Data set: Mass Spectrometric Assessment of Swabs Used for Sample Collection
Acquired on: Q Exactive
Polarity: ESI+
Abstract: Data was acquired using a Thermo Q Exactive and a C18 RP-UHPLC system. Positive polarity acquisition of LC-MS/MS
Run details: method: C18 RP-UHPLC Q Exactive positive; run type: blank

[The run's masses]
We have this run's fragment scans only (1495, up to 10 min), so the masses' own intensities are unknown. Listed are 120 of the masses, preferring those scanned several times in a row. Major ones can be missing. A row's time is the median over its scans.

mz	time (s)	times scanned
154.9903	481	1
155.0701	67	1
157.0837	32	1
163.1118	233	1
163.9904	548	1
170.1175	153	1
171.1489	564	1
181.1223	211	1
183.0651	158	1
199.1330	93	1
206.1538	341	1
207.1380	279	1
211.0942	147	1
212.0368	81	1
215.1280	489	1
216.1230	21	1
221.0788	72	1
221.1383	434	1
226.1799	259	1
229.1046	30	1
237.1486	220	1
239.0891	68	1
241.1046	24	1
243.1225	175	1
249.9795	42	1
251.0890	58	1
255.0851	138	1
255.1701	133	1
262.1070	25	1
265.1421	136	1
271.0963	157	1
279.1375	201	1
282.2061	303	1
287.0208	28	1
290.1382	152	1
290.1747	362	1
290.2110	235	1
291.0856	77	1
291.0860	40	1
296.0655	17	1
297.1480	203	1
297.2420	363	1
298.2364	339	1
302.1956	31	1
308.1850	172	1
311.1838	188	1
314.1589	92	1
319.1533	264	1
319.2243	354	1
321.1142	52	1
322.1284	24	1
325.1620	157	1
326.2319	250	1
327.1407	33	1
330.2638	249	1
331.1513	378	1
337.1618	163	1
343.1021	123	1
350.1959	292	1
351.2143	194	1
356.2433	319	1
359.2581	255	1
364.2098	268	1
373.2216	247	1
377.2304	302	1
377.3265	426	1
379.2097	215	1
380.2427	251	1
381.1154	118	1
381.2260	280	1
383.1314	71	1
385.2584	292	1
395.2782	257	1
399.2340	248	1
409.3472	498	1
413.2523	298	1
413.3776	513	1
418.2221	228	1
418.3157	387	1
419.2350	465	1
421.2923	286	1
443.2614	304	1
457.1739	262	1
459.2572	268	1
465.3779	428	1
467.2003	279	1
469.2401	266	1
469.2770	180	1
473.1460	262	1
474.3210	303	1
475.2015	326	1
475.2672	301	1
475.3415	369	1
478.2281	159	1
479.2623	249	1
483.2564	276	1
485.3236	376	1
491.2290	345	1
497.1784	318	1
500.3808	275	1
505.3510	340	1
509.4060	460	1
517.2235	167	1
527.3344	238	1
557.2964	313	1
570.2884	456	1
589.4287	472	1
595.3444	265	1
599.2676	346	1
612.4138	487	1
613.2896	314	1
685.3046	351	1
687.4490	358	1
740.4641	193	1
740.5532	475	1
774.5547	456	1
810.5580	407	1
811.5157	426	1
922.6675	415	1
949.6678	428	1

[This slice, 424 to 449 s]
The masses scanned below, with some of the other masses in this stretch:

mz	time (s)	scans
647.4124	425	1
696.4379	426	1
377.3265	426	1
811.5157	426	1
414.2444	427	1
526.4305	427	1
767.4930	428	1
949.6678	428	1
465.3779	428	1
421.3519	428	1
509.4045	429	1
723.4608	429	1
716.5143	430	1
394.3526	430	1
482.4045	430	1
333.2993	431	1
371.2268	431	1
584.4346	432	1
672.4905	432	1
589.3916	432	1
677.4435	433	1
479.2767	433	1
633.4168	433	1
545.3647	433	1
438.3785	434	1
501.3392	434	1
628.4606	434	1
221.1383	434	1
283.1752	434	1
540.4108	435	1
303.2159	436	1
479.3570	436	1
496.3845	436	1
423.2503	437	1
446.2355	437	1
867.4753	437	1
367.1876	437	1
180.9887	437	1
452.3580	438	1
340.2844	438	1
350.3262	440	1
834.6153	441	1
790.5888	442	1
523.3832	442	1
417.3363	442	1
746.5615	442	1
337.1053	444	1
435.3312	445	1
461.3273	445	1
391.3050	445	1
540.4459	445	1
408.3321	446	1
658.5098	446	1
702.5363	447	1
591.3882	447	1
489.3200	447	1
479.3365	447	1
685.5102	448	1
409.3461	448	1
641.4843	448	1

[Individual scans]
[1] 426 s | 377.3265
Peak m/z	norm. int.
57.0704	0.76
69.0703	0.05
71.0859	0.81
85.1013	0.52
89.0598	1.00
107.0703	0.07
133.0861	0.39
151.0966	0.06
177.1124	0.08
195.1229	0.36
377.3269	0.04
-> [M+H]+ of C21H44O5; a weak lead is 2-[2-[2-(2-tridecoxyethoxy)ethoxy]ethoxy]ethanol, CCCCCCCCCCCCCOCCOCCOCCOCCO or something close to it. (p = 0.58). Class: Organooxygen compounds.
Fragment ions:
  377.3269 = C21H45O5+ precursor
  195.1229 = C8H19O5+
  151.0966 = C6H15O4+
  107.0703 = C4H11O3+
  85.1013 = C6H13+
  71.0859 = C5H11+
  69.0703 = C5H9+
  57.0704 = C4H9+

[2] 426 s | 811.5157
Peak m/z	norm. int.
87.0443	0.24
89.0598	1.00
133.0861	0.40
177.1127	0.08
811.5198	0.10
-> Ion formula probably C39H80KO14+. This ion alone may not settle the call. (p = 0.51).
Fragment ions:
  811.5198 = C39H80KO14+ precursor
  177.1127 = C8H17O4+
  133.0861 = C6H13O3+
  89.0598 = C4H9O2+
  87.0443 = C4H7O2+

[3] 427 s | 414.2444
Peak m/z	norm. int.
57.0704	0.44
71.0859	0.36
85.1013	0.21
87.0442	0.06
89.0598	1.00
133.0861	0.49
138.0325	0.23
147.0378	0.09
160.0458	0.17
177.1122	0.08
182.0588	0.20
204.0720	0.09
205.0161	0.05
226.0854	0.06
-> By mass alone: 133.0861 C6H13O3+, 89.0598 C4H9O2+, 87.0442 C4H7O2+, 85.1013 C6H13+, 71.0859 C5H11+, 57.0704 C4H9+.

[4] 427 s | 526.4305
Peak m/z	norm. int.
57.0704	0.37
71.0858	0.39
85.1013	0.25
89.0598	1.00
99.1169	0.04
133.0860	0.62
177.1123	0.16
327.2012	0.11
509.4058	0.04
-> [M+NH4]+ of C27H56O8; a weak lead is CCCCCCCCCCCCCOCCOCCOCCOCCOCCOCCOCCO or something close to it. (p = 0.69). Class: Organooxygen compounds.
Fragment ions:
  509.4058 = C27H57O8+
  327.2012 = C14H31O8+
  99.1169 = C7H15+
  85.1013 = C6H13+
  71.0858 = C5H11+
  57.0704 = C4H9+

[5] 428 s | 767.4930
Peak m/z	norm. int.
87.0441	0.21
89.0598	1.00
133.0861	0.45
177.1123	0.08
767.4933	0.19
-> By mass alone: 133.0861 C6H13O3+, 89.0598 C4H9O2+, 87.0441 C4H7O2+.

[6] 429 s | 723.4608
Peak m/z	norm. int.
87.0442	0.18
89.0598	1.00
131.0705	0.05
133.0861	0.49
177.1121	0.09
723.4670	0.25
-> By mass alone: 133.0861 C6H13O3+, 89.0598 C4H9O2+, 87.0442 C4H7O2+.

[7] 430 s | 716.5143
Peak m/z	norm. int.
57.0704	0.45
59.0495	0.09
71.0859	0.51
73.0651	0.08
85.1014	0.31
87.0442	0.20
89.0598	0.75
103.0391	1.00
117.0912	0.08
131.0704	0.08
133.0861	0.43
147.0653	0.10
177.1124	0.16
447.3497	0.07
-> [M+NH4]+ of C35H70O13; a weak lead is CCCCCCCCCCCCCOCCOCCOCCOCCOCCOCCOCCOCCOCCOCCOCC(=O)O or something close to it. (p = 0.59). Class: Carboxylic acids and derivatives.
Fragment ions:
  177.1124 = C8H17O4+
  147.0653 = C6H11O4+
  133.0861 = C6H13O3+
  131.0704 = C6H11O3+
  117.0912 = C6H13O2+
  103.0391 = C4H7O3+
  89.0598 = C4H9O2+
  87.0442 = C4H7O2+
  85.1014 = C6H13+
  73.0651 = C4H9O+
  71.0859 = C5H11+
  59.0495 = C3H7O+
  57.0704 = C4H9+

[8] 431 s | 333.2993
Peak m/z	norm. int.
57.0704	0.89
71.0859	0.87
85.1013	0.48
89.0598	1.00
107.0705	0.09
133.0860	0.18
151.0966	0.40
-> [M+H]+ of C19H40O4; a weak lead is 2-[2-(2-tridecoxyethoxy)ethoxy]ethanol, CCCCCCCCCCCCCOCCOCCOCCO or something close to it. (p = 0.65).
Fragment ions:
  151.0966 = C6H15O4+
  107.0705 = C4H11O3+
  85.1013 = C6H13+
  71.0859 = C5H11+
  57.0704 = C4H9+

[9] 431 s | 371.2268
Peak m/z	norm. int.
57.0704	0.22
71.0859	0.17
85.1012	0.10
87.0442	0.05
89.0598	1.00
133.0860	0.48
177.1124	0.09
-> Ion formula C16H35O9+; adduct and structure open. (p = 0.99). Class: Organooxygen compounds. May be an in-source fragment.
Fragment ions:
  177.1124 = C8H17O4+
  133.0860 = C6H13O3+
  89.0598 = C4H9O2+
  87.0442 = C4H7O2+
  85.1012 = C6H13+
  71.0859 = C5H11+
  57.0704 = C4H9+

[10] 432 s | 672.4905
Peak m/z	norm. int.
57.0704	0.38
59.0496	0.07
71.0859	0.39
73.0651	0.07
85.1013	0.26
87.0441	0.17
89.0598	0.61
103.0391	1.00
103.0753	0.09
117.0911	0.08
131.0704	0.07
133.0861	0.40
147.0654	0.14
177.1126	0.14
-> [M+NH4]+ of C33H66O12; a weak lead is CCCCCCCCCCCCCOCCOCCOCCOCCOCCOCCOCCOCCOCCOCC(=O)O or something close to it. (p = 0.53). Class: Carboxylic acids and derivatives.
Fragment ions:
  177.1126 = C8H17O4+
  147.0654 = C6H11O4+
  133.0861 = C6H13O3+
  131.0704 = C6H11O3+
  117.0911 = C6H13O2+
  103.0753 = C5H11O2+
  103.0391 = C4H7O3+
  89.0598 = C4H9O2+
  87.0441 = C4H7O2+
  85.1013 = C6H13+
  73.0651 = C4H9O+
  71.0859 = C5H11+
  59.0496 = C3H7O+
  57.0704 = C4H9+

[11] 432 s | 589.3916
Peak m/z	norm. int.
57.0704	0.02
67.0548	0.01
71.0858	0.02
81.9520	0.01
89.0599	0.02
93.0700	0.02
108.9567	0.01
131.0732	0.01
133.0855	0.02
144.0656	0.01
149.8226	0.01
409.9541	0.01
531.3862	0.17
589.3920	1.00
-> [M+Na]+ of C29H58O10; probably CCCCCCCCCCCCCOCCOCCOCCOCCOCCOCCOCCOCC(=O)O or a near isomer. (p = 0.75).
Fragment ions:
  589.3920 = C29H58NaO10+ precursor
  531.3862 = C27H56NaO8+
  133.0855 = C6H13O3+
  93.0700 = C7H9+
  89.0599 = C4H9O2+
  71.0858 = C5H11+
  67.0548 = C5H7+
  57.0704 = C4H9+

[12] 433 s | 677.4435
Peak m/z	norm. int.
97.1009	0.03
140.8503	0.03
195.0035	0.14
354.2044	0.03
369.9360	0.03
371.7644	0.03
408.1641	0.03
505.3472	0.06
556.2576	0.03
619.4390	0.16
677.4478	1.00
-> Appears at about the same time as scan 10, and the two masses fit one molecule, C33H66O12, as [M+NH4]+ there and [M+Na]+ here. So this ion is probably C33H66NaO12+.

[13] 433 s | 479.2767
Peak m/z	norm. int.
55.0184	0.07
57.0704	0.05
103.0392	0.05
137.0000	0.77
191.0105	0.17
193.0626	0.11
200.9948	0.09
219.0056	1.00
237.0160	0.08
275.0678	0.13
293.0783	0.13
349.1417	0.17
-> Ranked ion formulas (unconfirmed): C23H44O8P+ 0.74; C28H40NaO5+ 0.12. The first would be C23H43O8P as [M+H]+. Assuming C23H44O8P+: fragment formulas: 349.1417 C15H26O7P+, 293.0783 C11H18O7P+, 237.0160 C7H10O7P+, 219.0056 C7H8O6P+, 200.9948 C7H6O5P+, 193.0626 C7H14O4P+, 191.0105 C6H8O5P+, 137.0000 C3H6O4P+, 103.0392 C4H7O3+, 57.0704 C4H9+, 55.0184 C3H3O+.

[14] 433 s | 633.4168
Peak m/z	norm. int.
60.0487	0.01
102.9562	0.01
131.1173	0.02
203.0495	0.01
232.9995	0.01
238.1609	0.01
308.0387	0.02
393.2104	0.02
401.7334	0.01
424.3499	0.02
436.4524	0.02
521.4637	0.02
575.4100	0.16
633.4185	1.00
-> Ion formula C31H62NaO11+; adduct and structure open. This ion alone may not settle the call.

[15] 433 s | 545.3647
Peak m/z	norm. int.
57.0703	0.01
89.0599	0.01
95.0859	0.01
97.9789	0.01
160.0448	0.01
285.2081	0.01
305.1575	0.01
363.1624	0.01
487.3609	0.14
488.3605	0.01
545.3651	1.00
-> [M+Na]+ of C27H54O9; probably CCCCCCCCCCCCCOCCOCCOCCOCCOCCOCCOCC(=O)O or a near isomer. (p = 0.71). Class: Carboxylic acids and derivatives.
Fragment ions:
  545.3651 = C27H54NaO9+ precursor
  487.3609 = C25H52NaO7+
  363.1624 = C14H28NaO9+
  305.1575 = C12H26NaO7+
  95.0859 = C7H11+
  89.0599 = C4H9O2+
  57.0703 = C4H9+

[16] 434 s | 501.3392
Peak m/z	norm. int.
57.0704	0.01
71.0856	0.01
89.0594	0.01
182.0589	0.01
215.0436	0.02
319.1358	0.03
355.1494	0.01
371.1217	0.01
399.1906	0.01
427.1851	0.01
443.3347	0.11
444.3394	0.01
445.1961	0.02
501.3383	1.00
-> Ion formula probably C25H50NaO8+. (p = 0.51).
Fragment ions:
  501.3383 = C25H50NaO8+ precursor
  443.3347 = C23H48NaO6+
  319.1358 = C12H24NaO8+
  89.0594 = C4H9O2+
  71.0856 = C5H11+
  57.0704 = C4H9+

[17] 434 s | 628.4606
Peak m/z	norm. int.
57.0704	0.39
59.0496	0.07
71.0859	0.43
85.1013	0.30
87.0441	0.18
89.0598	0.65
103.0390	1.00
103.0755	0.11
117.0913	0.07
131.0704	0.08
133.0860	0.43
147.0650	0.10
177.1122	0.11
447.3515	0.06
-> [M+NH4]+ of C31H62O11; a weak lead is CCCCCCCCCCCCCOCCOCCOCCOCCOCCOCCOCCOCCOCC(=O)O or something close to it. (p = 0.58).
Fragment ions:
  177.1122 = C8H17O4+
  147.0650 = C6H11O4+
  133.0860 = C6H13O3+
  131.0704 = C6H11O3+
  117.0913 = C6H13O2+
  103.0755 = C5H11O2+
  103.0390 = C4H7O3+
  89.0598 = C4H9O2+
  87.0441 = C4H7O2+
  85.1013 = C6H13+
  71.0859 = C5H11+
  59.0496 = C3H7O+
  57.0704 = C4H9+

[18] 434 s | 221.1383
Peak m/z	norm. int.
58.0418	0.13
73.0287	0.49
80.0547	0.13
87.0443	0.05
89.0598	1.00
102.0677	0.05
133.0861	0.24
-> Ion C10H21O5+, likely [M+H]+ of C10H20O5; structure open. (p = 0.98). Class: Organooxygen compounds.
Possible structures (probability):
  0.59 15-Crown-5, C1COCCOCCOCCOCCO1 as [M+H]+
  0.04 pentaethylene glycol, OCCOCCOCCOCCOCCO as [M+H-H2O]+
  0.37 none of these
Fragment ions:
  133.0861 = C6H13O3+
  89.0598 = C4H9O2+
  87.0443 = C4H7O2+
  73.0287 = C3H5O2+

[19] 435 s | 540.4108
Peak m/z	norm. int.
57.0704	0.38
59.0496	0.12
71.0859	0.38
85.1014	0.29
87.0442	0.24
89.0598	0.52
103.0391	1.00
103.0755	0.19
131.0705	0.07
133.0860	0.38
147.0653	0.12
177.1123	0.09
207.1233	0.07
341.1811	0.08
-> Appears at about the same time as scan 15, and together they fit one molecule, C27H54O9, as [M+Na]+ there and [M+NH4]+ here. [M+NH4]+ of C27H54O9; a weak lead is CCCCCCCCCCCCCOCCOCCOCCOCCOCCOCCOCC(=O)O or something close to it. (p = 0.68). Class: Carboxylic acids and derivatives.
Fragment ions:
  341.1811 = C14H29O9+
  207.1233 = C9H19O5+
  177.1123 = C8H17O4+
  147.0653 = C6H11O4+
  133.0860 = C6H13O3+
  131.0705 = C6H11O3+
  103.0755 = C5H11O2+
  103.0391 = C4H7O3+
  89.0598 = C4H9O2+
  87.0442 = C4H7O2+
  85.1014 = C6H13+
  71.0859 = C5H11+
  59.0496 = C3H7O+
  57.0704 = C4H9+

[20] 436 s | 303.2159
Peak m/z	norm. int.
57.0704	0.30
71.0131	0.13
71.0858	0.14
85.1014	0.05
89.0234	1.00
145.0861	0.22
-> [M+H]+ of C16H30O5; best candidate, uncertain: dibutyl 2-butoxybutanedioate, CCCCOC(=O)CC(OCCCC)C(=O)OCCCC. (p = 0.59).
Possible structures for C16H30O5 [M+H]+ (probability):
  0.59 dibutyl 2-butoxybutanedioate, CCCCOC(=O)CC(OCCCC)C(=O)OCCCC
  0.09 bis(2-methylpropyl) 2-(2-methylpropoxy)butanedioate, CC(C)COC(=O)CC(OCC(C)C)C(=O)OCC(C)C
  0.32 none of these
Fragment ions:
  145.0861 = C7H13O3+
  89.0234 = C3H5O3+
  85.1014 = C6H13+
  71.0858 = C5H11+
  71.0131 = C3H3O2+
  57.0704 = C4H9+

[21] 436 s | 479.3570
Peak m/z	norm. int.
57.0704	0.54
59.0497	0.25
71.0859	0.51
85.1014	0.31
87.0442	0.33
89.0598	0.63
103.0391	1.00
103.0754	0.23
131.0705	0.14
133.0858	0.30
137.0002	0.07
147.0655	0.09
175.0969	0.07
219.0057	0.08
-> Ion C25H51O8+, likely [M+H]+ of C25H50O8; structure open. (p = 0.93).
Possible structures for C25H50O8 [M+H]+ (probability):
  0.10 CCCCCCCCCCCCCOCCOCCOCCOCCOCCOCC(=O)O
  0.04 CCCCCCCCCCCCCOC(=O)COCCOCCOCCOCCOCCO (in silico)
  0.86 none of these
Fragment ions:
  175.0969 = C8H15O4+
  147.0655 = C6H11O4+
  133.0858 = C6H13O3+
  131.0705 = C6H11O3+
  103.0754 = C5H11O2+
  103.0391 = C4H7O3+
  89.0598 = C4H9O2+
  87.0442 = C4H7O2+
  85.1014 = C6H13+
  71.0859 = C5H11+
  59.0497 = C3H7O+
  57.0704 = C4H9+

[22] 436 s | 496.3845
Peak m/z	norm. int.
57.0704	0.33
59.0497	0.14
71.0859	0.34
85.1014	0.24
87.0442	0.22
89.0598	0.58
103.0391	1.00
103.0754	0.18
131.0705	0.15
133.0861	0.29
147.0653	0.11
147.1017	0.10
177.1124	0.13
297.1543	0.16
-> Appears at about the same time as scan 21, and together they fit one molecule, C25H50O8, as [M+H]+ there and [M+NH4]+ here. [M+NH4]+ of C25H50O8; a weak lead is CCCCCCCCCCCCCOCCOCCOCCOCCOCCOCC(=O)O or something close to it. (p = 0.60). Class: Carboxylic acids and derivatives.
Fragment ions:
  297.1543 = C12H25O8+
  177.1124 = C8H17O4+
  147.1017 = C7H15O3+
  147.0653 = C6H11O4+
  133.0861 = C6H13O3+
  131.0705 = C6H11O3+
  103.0754 = C5H11O2+
  103.0391 = C4H7O3+
  89.0598 = C4H9O2+
  87.0442 = C4H7O2+
  85.1014 = C6H13+
  71.0859 = C5H11+
  59.0497 = C3H7O+
  57.0704 = C4H9+

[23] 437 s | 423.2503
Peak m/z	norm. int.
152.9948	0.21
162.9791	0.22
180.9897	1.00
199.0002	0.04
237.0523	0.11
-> [M+H]+ of C20H39O7P; best candidate, uncertain: dibutyl 2-dibutoxyphosphorylbutanedioate, CCCCOC(=O)CC(C(=O)OCCCC)P(=O)(OCCCC)OCCCC. (p = 0.63). Class: Organic phosphonic acids and derivatives.
Possible structures for C20H39O7P [M+H]+ (probability):
  0.63 dibutyl 2-dibutoxyphosphorylbutanedioate, CCCCOC(=O)CC(C(=O)OCCCC)P(=O)(OCCCC)OCCCC
  0.37 none of these
Fragment ions:
  237.0523 = C8H14O6P+
  199.0002 = C4H8O7P+
  180.9897 = C4H6O6P+
  162.9791 = C4H4O5P+
  152.9948 = C3H6O5P+

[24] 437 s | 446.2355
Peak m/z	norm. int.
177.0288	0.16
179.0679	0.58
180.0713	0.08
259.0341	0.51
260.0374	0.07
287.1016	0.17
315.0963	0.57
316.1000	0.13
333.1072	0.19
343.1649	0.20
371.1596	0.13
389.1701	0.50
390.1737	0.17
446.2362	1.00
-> Ion C20H39NaO7P+, likely [M+Na]+ of C20H39O7P; structure open. What was isolated is the M+1 isotope of that ion. (p = 0.82)

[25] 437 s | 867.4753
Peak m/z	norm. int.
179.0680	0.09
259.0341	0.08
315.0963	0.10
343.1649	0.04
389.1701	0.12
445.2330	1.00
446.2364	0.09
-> Elutes with scan 23, and together they fit one molecule, C20H39O7P, as [M+H]+ there and [2M+Na]+ here. The ion is then C40H78NaO14P2+.
Fragment ions:
  445.2330 = C20H39NaO7P+
  389.1701 = C16H31NaO7P+
  343.1649 = C15H29NaO5P+
  315.0963 = C12H21NaO6P+
  259.0341 = C8H13NaO6P+
  179.0680 = C8H12NaO3+

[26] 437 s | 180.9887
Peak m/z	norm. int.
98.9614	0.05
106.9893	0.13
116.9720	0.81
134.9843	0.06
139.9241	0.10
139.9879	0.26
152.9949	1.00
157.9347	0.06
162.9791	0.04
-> Losses from the precursor: CO to 152.9949, CH2O2 + H2O to 116.9720, C2H2O3 to 106.9893.

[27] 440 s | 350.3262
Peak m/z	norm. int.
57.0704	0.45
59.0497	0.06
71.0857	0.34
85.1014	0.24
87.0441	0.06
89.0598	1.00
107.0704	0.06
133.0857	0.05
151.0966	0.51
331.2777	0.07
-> [M+NH4]+ of C19H40O4; a weak lead is 2-[2-(2-tridecoxyethoxy)ethoxy]ethanol, CCCCCCCCCCCCCOCCOCCOCCO or something close to it. (p = 0.57).
Fragment ions:
  151.0966 = C6H15O4+
  107.0704 = C4H11O3+
  87.0441 = C4H7O2+
  85.1014 = C6H13+
  71.0857 = C5H11+
  59.0497 = C3H7O+
  57.0704 = C4H9+

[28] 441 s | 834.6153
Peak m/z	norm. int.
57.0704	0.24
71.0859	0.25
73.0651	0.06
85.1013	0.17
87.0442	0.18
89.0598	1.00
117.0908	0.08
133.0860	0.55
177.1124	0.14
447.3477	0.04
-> Ion C41H88NO15+, likely [M+NH4]+ of C41H84O15; structure open. (p = 0.83). Class: Organooxygen compounds.
Possible structures for C41H84O15 [M+NH4]+ (probability):
  0.28 CCCCCCCCCCCCCOCCOCCOCCOCCOCCOCCOCCOCCOCCOCCOCCOCCOCCOCCO
  0.06 CC(C)CCCCCCCCCCOCCOCCOCCOCCOCCOCCOCCOCCOCCOCCOCCOCCOCCOCCO
  0.66 none of these
Fragment ions:
  447.3477 = C28H47O4+
  177.1124 = C8H17O4+
  133.0860 = C6H13O3+
  117.0908 = C6H13O2+
  89.0598 = C4H9O2+
  87.0442 = C4H7O2+
  85.1013 = C6H13+
  73.0651 = C4H9O+
  71.0859 = C5H11+
  57.0704 = C4H9+

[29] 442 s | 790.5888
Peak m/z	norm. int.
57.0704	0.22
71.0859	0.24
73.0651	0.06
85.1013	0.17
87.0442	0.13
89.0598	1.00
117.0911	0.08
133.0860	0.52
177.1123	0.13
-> Ion C39H84NO14+, likely [M+NH4]+ of C39H80O14; structure open. (p = 0.90). Class: Organooxygen compounds.
Possible structures for C39H80O14 [M+NH4]+ (probability):
  0.26 CCCCCCCCCCCCCOCCOCCOCCOCCOCCOCCOCCOCCOCCOCCOCCOCCOCCO
  0.05 CC(C)CCCCCCCCCCOCCOCCOCCOCCOCCOCCOCCOCCOCCOCCOCCOCCOCCO
  0.69 none of these
Fragment ions:
  177.1123 = C8H17O4+
  133.0860 = C6H13O3+
  117.0911 = C6H13O2+
  89.0598 = C4H9O2+
  87.0442 = C4H7O2+
  85.1013 = C6H13+
  73.0651 = C4H9O+
  71.0859 = C5H11+
  57.0704 = C4H9+

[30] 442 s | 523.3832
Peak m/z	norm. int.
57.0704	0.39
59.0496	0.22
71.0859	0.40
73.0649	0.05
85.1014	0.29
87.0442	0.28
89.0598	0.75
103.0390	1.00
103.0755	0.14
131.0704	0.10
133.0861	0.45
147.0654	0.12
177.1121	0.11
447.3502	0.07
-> Ion C27H55O9+, likely [M+H]+ of C27H54O9; structure open. (p = 0.81).
Fragment ions:
  177.1121 = C8H17O4+
  147.0654 = C6H11O4+
  133.0861 = C6H13O3+
  131.0704 = C6H11O3+
  103.0755 = C5H11O2+
  103.0390 = C4H7O3+
  89.0598 = C4H9O2+
  87.0442 = C4H7O2+
  85.1014 = C6H13+
  73.0649 = C4H9O+
  71.0859 = C5H11+
  59.0496 = C3H7O+
  57.0704 = C4H9+

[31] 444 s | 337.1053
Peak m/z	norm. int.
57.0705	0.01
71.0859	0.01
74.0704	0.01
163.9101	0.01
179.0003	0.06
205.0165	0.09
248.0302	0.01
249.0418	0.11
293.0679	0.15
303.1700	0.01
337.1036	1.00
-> Ion formula probably C18H18NaO5+. A better scan would help confirm this.

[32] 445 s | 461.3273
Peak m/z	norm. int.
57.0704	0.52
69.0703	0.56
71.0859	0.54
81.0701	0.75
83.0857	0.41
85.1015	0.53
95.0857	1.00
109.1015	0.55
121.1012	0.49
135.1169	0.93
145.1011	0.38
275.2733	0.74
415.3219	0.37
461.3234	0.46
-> Ion formula probably C28H45O5+. This ion alone may not settle the call. (p = 0.61).
Fragment ions:
  461.3234 = C28H45O5+ precursor
  415.3219 = C27H43O3+
  275.2733 = C20H35+
  145.1011 = C11H13+
  135.1169 = C10H15+
  121.1012 = C9H13+
  109.1015 = C8H13+
  95.0857 = C7H11+
  85.1015 = C6H13+
  83.0857 = C6H11+
  81.0701 = C6H9+
  71.0859 = C5H11+
  69.0703 = C5H9+
  57.0704 = C4H9+

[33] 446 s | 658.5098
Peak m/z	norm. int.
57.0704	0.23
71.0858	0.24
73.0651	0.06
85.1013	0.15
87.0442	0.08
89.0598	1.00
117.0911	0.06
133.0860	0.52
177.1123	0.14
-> [M+NH4]+ of C33H68O11; a weak lead is C13-Alcohol-10-ethoxylate, CCCCCCCCCCCCCOCCOCCOCCOCCOCCOCCOCCOCCOCCOCCO or something close to it. (p = 0.53). Class: Organooxygen compounds.
Possible structures for C33H68O11 [M+NH4]+ (probability):
  0.38 C13-Alcohol-10-ethoxylate, CCCCCCCCCCCCCOCCOCCOCCOCCOCCOCCOCCOCCOCCOCCO
  0.04 CC(C)CCCCCCCCCCOCCOCCOCCOCCOCCOCCOCCOCCOCCOCCO
  0.58 none of these
Fragment ions:
  177.1123 = C8H17O4+
  133.0860 = C6H13O3+
  117.0911 = C6H13O2+
  89.0598 = C4H9O2+
  87.0442 = C4H7O2+
  85.1013 = C6H13+
  73.0651 = C4H9O+
  71.0858 = C5H11+
  57.0704 = C4H9+

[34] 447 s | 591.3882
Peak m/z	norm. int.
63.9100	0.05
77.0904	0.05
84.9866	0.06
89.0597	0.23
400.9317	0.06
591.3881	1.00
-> Ion formula probably C34H55O8+. (p = 0.52)

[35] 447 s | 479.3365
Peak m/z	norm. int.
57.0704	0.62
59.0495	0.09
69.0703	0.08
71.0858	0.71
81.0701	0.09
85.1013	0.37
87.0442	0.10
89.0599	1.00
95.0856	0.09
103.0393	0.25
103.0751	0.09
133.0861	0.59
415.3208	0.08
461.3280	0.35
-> Ion formula C28H47O6+; adduct and structure open. (p = 0.95).
Fragment ions:
  461.3280 = C28H45O5+
  415.3208 = C27H43O3+
  103.0751 = C5H11O2+
  103.0393 = C4H7O3+
  95.0856 = C7H11+
  87.0442 = C4H7O2+
  85.1013 = C6H13+
  81.0701 = C6H9+
  71.0858 = C5H11+
  69.0703 = C5H9+
  59.0495 = C3H7O+
  57.0704 = C4H9+

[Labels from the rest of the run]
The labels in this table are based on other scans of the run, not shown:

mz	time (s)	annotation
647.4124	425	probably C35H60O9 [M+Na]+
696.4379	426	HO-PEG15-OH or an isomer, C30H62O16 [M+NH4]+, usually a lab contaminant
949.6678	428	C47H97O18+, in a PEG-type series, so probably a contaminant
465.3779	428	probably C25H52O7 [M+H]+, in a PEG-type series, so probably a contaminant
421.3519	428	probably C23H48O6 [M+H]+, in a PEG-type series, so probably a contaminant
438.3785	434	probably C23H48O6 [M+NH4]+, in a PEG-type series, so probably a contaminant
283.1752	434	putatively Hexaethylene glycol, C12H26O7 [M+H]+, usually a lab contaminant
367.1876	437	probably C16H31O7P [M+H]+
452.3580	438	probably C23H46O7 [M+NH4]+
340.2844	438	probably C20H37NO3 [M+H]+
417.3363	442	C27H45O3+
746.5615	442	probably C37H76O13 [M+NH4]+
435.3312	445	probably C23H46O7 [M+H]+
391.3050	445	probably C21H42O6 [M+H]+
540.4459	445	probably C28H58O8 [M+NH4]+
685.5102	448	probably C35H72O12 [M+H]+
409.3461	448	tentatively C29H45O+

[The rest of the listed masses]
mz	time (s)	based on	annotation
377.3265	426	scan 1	tentatively 2-[2-[2-(2-tridecoxyethoxy)ethoxy]ethoxy]ethanol or an isomer, C21H44O5 [M+H]+, usually a lab contaminant
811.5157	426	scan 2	tentatively C39H80KO14+
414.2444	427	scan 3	unlabelled
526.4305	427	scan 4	tentatively CCCCCCCCCCCCCOCCOCCOCCOCCOCCOCCOCCO or an isomer, C27H56O8 [M+NH4]+, usually a lab contaminant
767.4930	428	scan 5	unlabelled
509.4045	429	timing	probably [M+H]+ of the molecule that gives 526.4305 (tentatively CCCCCCCCCCCCCOCCOCCOCCOCCOCCOCCOCCO or an isomer), usually a lab contaminant
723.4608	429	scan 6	unlabelled
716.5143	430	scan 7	tentatively CCCCCCCCCCCCCOCCOCCOCCOCCOCCOCCOCCOCCOCCOCCOCC(=O)O or an isomer, C35H70O13 [M+NH4]+, usually a lab contaminant
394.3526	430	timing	probably [M+NH4]+ of the molecule that gives 377.3265 (C21H44O5), usually a lab contaminant
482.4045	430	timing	probably [M+NH4]+ of the molecule that gives 465.3779 (C25H52O7), in a PEG-type series, so probably a contaminant
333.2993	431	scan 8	tentatively 2-[2-(2-tridecoxyethoxy)ethoxy]ethanol or an isomer, C19H40O4 [M+H]+, usually a lab contaminant
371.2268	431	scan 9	C16H35O9+
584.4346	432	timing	probably [M+NH4]+ of the molecule that gives 589.3916 (likely CCCCCCCCCCCCCOCCOCCOCCOCCOCCOCCOCCOCC(=O)O or an isomer), usually a lab contaminant
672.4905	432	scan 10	tentatively CCCCCCCCCCCCCOCCOCCOCCOCCOCCOCCOCCOCCOCCOCC(=O)O or an isomer, C33H66O12 [M+NH4]+, usually a lab contaminant
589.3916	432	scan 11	likely CCCCCCCCCCCCCOCCOCCOCCOCCOCCOCCOCCOCC(=O)O or an isomer, C29H58O10 [M+Na]+, usually a lab contaminant
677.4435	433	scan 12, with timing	probably [M+Na]+ of the molecule that gives 672.4905 (C33H66O12), usually a lab contaminant
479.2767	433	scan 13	unlabelled
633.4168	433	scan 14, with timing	probably [M+Na]+ of the molecule that gives 628.4606 (C31H62O11), usually a lab contaminant
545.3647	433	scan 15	likely CCCCCCCCCCCCCOCCOCCOCCOCCOCCOCCOCC(=O)O or an isomer, C27H54O9 [M+Na]+, usually a lab contaminant
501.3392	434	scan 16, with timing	probably [M+Na]+ of the molecule that gives 496.3845 (tentatively CCCCCCCCCCCCCOCCOCCOCCOCCOCCOCC(=O)O or an isomer), usually a lab contaminant
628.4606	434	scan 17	tentatively CCCCCCCCCCCCCOCCOCCOCCOCCOCCOCCOCCOCCOCC(=O)O or an isomer, C31H62O11 [M+NH4]+, usually a lab contaminant
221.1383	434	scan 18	probably C10H20O5 [M+H]+
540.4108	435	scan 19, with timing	probably [M+NH4]+ of the molecule that gives 545.3647 (likely CCCCCCCCCCCCCOCCOCCOCCOCCOCCOCCOCC(=O)O or an isomer), usually a lab contaminant
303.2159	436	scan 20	tentatively dibutyl 2-butoxybutanedioate, C16H30O5 [M+H]+, usually a lab contaminant
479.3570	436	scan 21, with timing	probably [M+H]+ of the molecule that gives 496.3845 (tentatively CCCCCCCCCCCCCOCCOCCOCCOCCOCCOCC(=O)O or an isomer), usually a lab contaminant
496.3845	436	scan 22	tentatively CCCCCCCCCCCCCOCCOCCOCCOCCOCCOCC(=O)O or an isomer, C25H50O8 [M+NH4]+, usually a lab contaminant
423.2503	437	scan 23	tentatively dibutyl 2-dibutoxyphosphorylbutanedioate, C20H39O7P [M+H]+, usually a lab contaminant
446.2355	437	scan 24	perhaps an isotope peak of C20H39NaO7P+
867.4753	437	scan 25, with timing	probably [2M+Na]+ of the molecule that gives 423.2503 (tentatively dibutyl 2-dibutoxyphosphorylbutanedioate), usually a lab contaminant
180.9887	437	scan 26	unlabelled
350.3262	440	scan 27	tentatively 2-[2-(2-tridecoxyethoxy)ethoxy]ethanol or an isomer, C19H40O4 [M+NH4]+, usually a lab contaminant
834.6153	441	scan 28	probably C41H84O15 [M+NH4]+
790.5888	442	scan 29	probably C39H80O14 [M+NH4]+
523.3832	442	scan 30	probably C27H54O9 [M+H]+
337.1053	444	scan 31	tentatively C18H18NaO5+
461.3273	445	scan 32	tentatively C28H45O5+
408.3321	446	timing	probably [M+NH4]+ of the molecule that gives 391.3050 (C21H42O6)
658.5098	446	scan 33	tentatively C13-Alcohol-10-ethoxylate or an isomer, C33H68O11 [M+NH4]+, usually a lab contaminant
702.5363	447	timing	probably [M+NH4]+ of the molecule that gives 685.5102 (C35H72O12)
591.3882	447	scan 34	tentatively C34H55O8+
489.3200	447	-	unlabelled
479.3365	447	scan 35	C28H47O6+
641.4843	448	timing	probably [M+H]+ of the molecule that gives 658.5098 (tentatively C13-Alcohol-10-ethoxylate or an isomer), usually a lab contaminant

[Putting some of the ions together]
- At 426 s, 2 masses probably come from one molecule, tentatively 2-[2-[2-(2-tridecoxyethoxy)ethoxy]ethoxy]ethanol or an isomer (C21H44O5), usually a lab contaminant: 377.3265 [M+H]+ and 394.3526 [M+NH4]+.
- At 427 s, 2 masses probably come from one molecule, tentatively CCCCCCCCCCCCCOCCOCCOCCOCCOCCOCCOCCO or an isomer (C27H56O8), usually a lab contaminant: 526.4305 [M+NH4]+ and 509.4045 [M+H]+.
- At 428 s, 2 masses probably come from one molecule, C25H52O7, in a PEG-type series, so probably a contaminant: 465.3779 [M+H]+ and 482.4045 [M+NH4]+.
- At 432 s, 2 masses probably come from one molecule, tentatively CCCCCCCCCCCCCOCCOCCOCCOCCOCCOCCOCCOCCOCCOCC(=O)O or an isomer (C33H66O12), usually a lab contaminant: 672.4905 [M+NH4]+ and 677.4435 [M+Na]+.
- At 432 s, 2 masses probably come from one molecule, likely CCCCCCCCCCCCCOCCOCCOCCOCCOCCOCCOCCOCC(=O)O or an isomer (C29H58O10), usually a lab contaminant: 589.3916 [M+Na]+ and 584.4346 [M+NH4]+.
- At 433 s, 2 masses probably come from one molecule, likely CCCCCCCCCCCCCOCCOCCOCCOCCOCCOCCOCC(=O)O or an isomer (C27H54O9), usually a lab contaminant: 545.3647 [M+Na]+ and 540.4108 [M+NH4]+.
- At 434 s, 2 masses probably come from one molecule, tentatively CCCCCCCCCCCCCOCCOCCOCCOCCOCCOCCOCCOCCOCC(=O)O or an isomer (C31H62O11), usually a lab contaminant: 628.4606 [M+NH4]+ and 633.4168 [M+Na]+.
- At 436 s, 3 masses probably come from one molecule, tentatively CCCCCCCCCCCCCOCCOCCOCCOCCOCCOCC(=O)O or an isomer (C25H50O8), usually a lab contaminant: 496.3845 [M+NH4]+, 479.3570 [M+H]+ and 501.3392 [M+Na]+.
- At 437 s, 2 masses probably come from one molecule, tentatively dibutyl 2-dibutoxyphosphorylbutanedioate (C20H39O7P), usually a lab contaminant: 423.2503 [M+H]+ and 867.4753 [2M+Na]+.
- At 445 s, 2 masses probably come from one molecule, C21H42O6: 391.3050 [M+H]+ and 408.3321 [M+NH4]+.
- At 446 s, 2 masses probably come from one molecule, tentatively C13-Alcohol-10-ethoxylate or an isomer (C33H68O11), usually a lab contaminant: 658.5098 [M+NH4]+ and 641.4843 [M+H]+.
- At 448 s, 2 masses probably come from one molecule, C35H72O12: 685.5102 [M+H]+ and 702.5363 [M+NH4]+.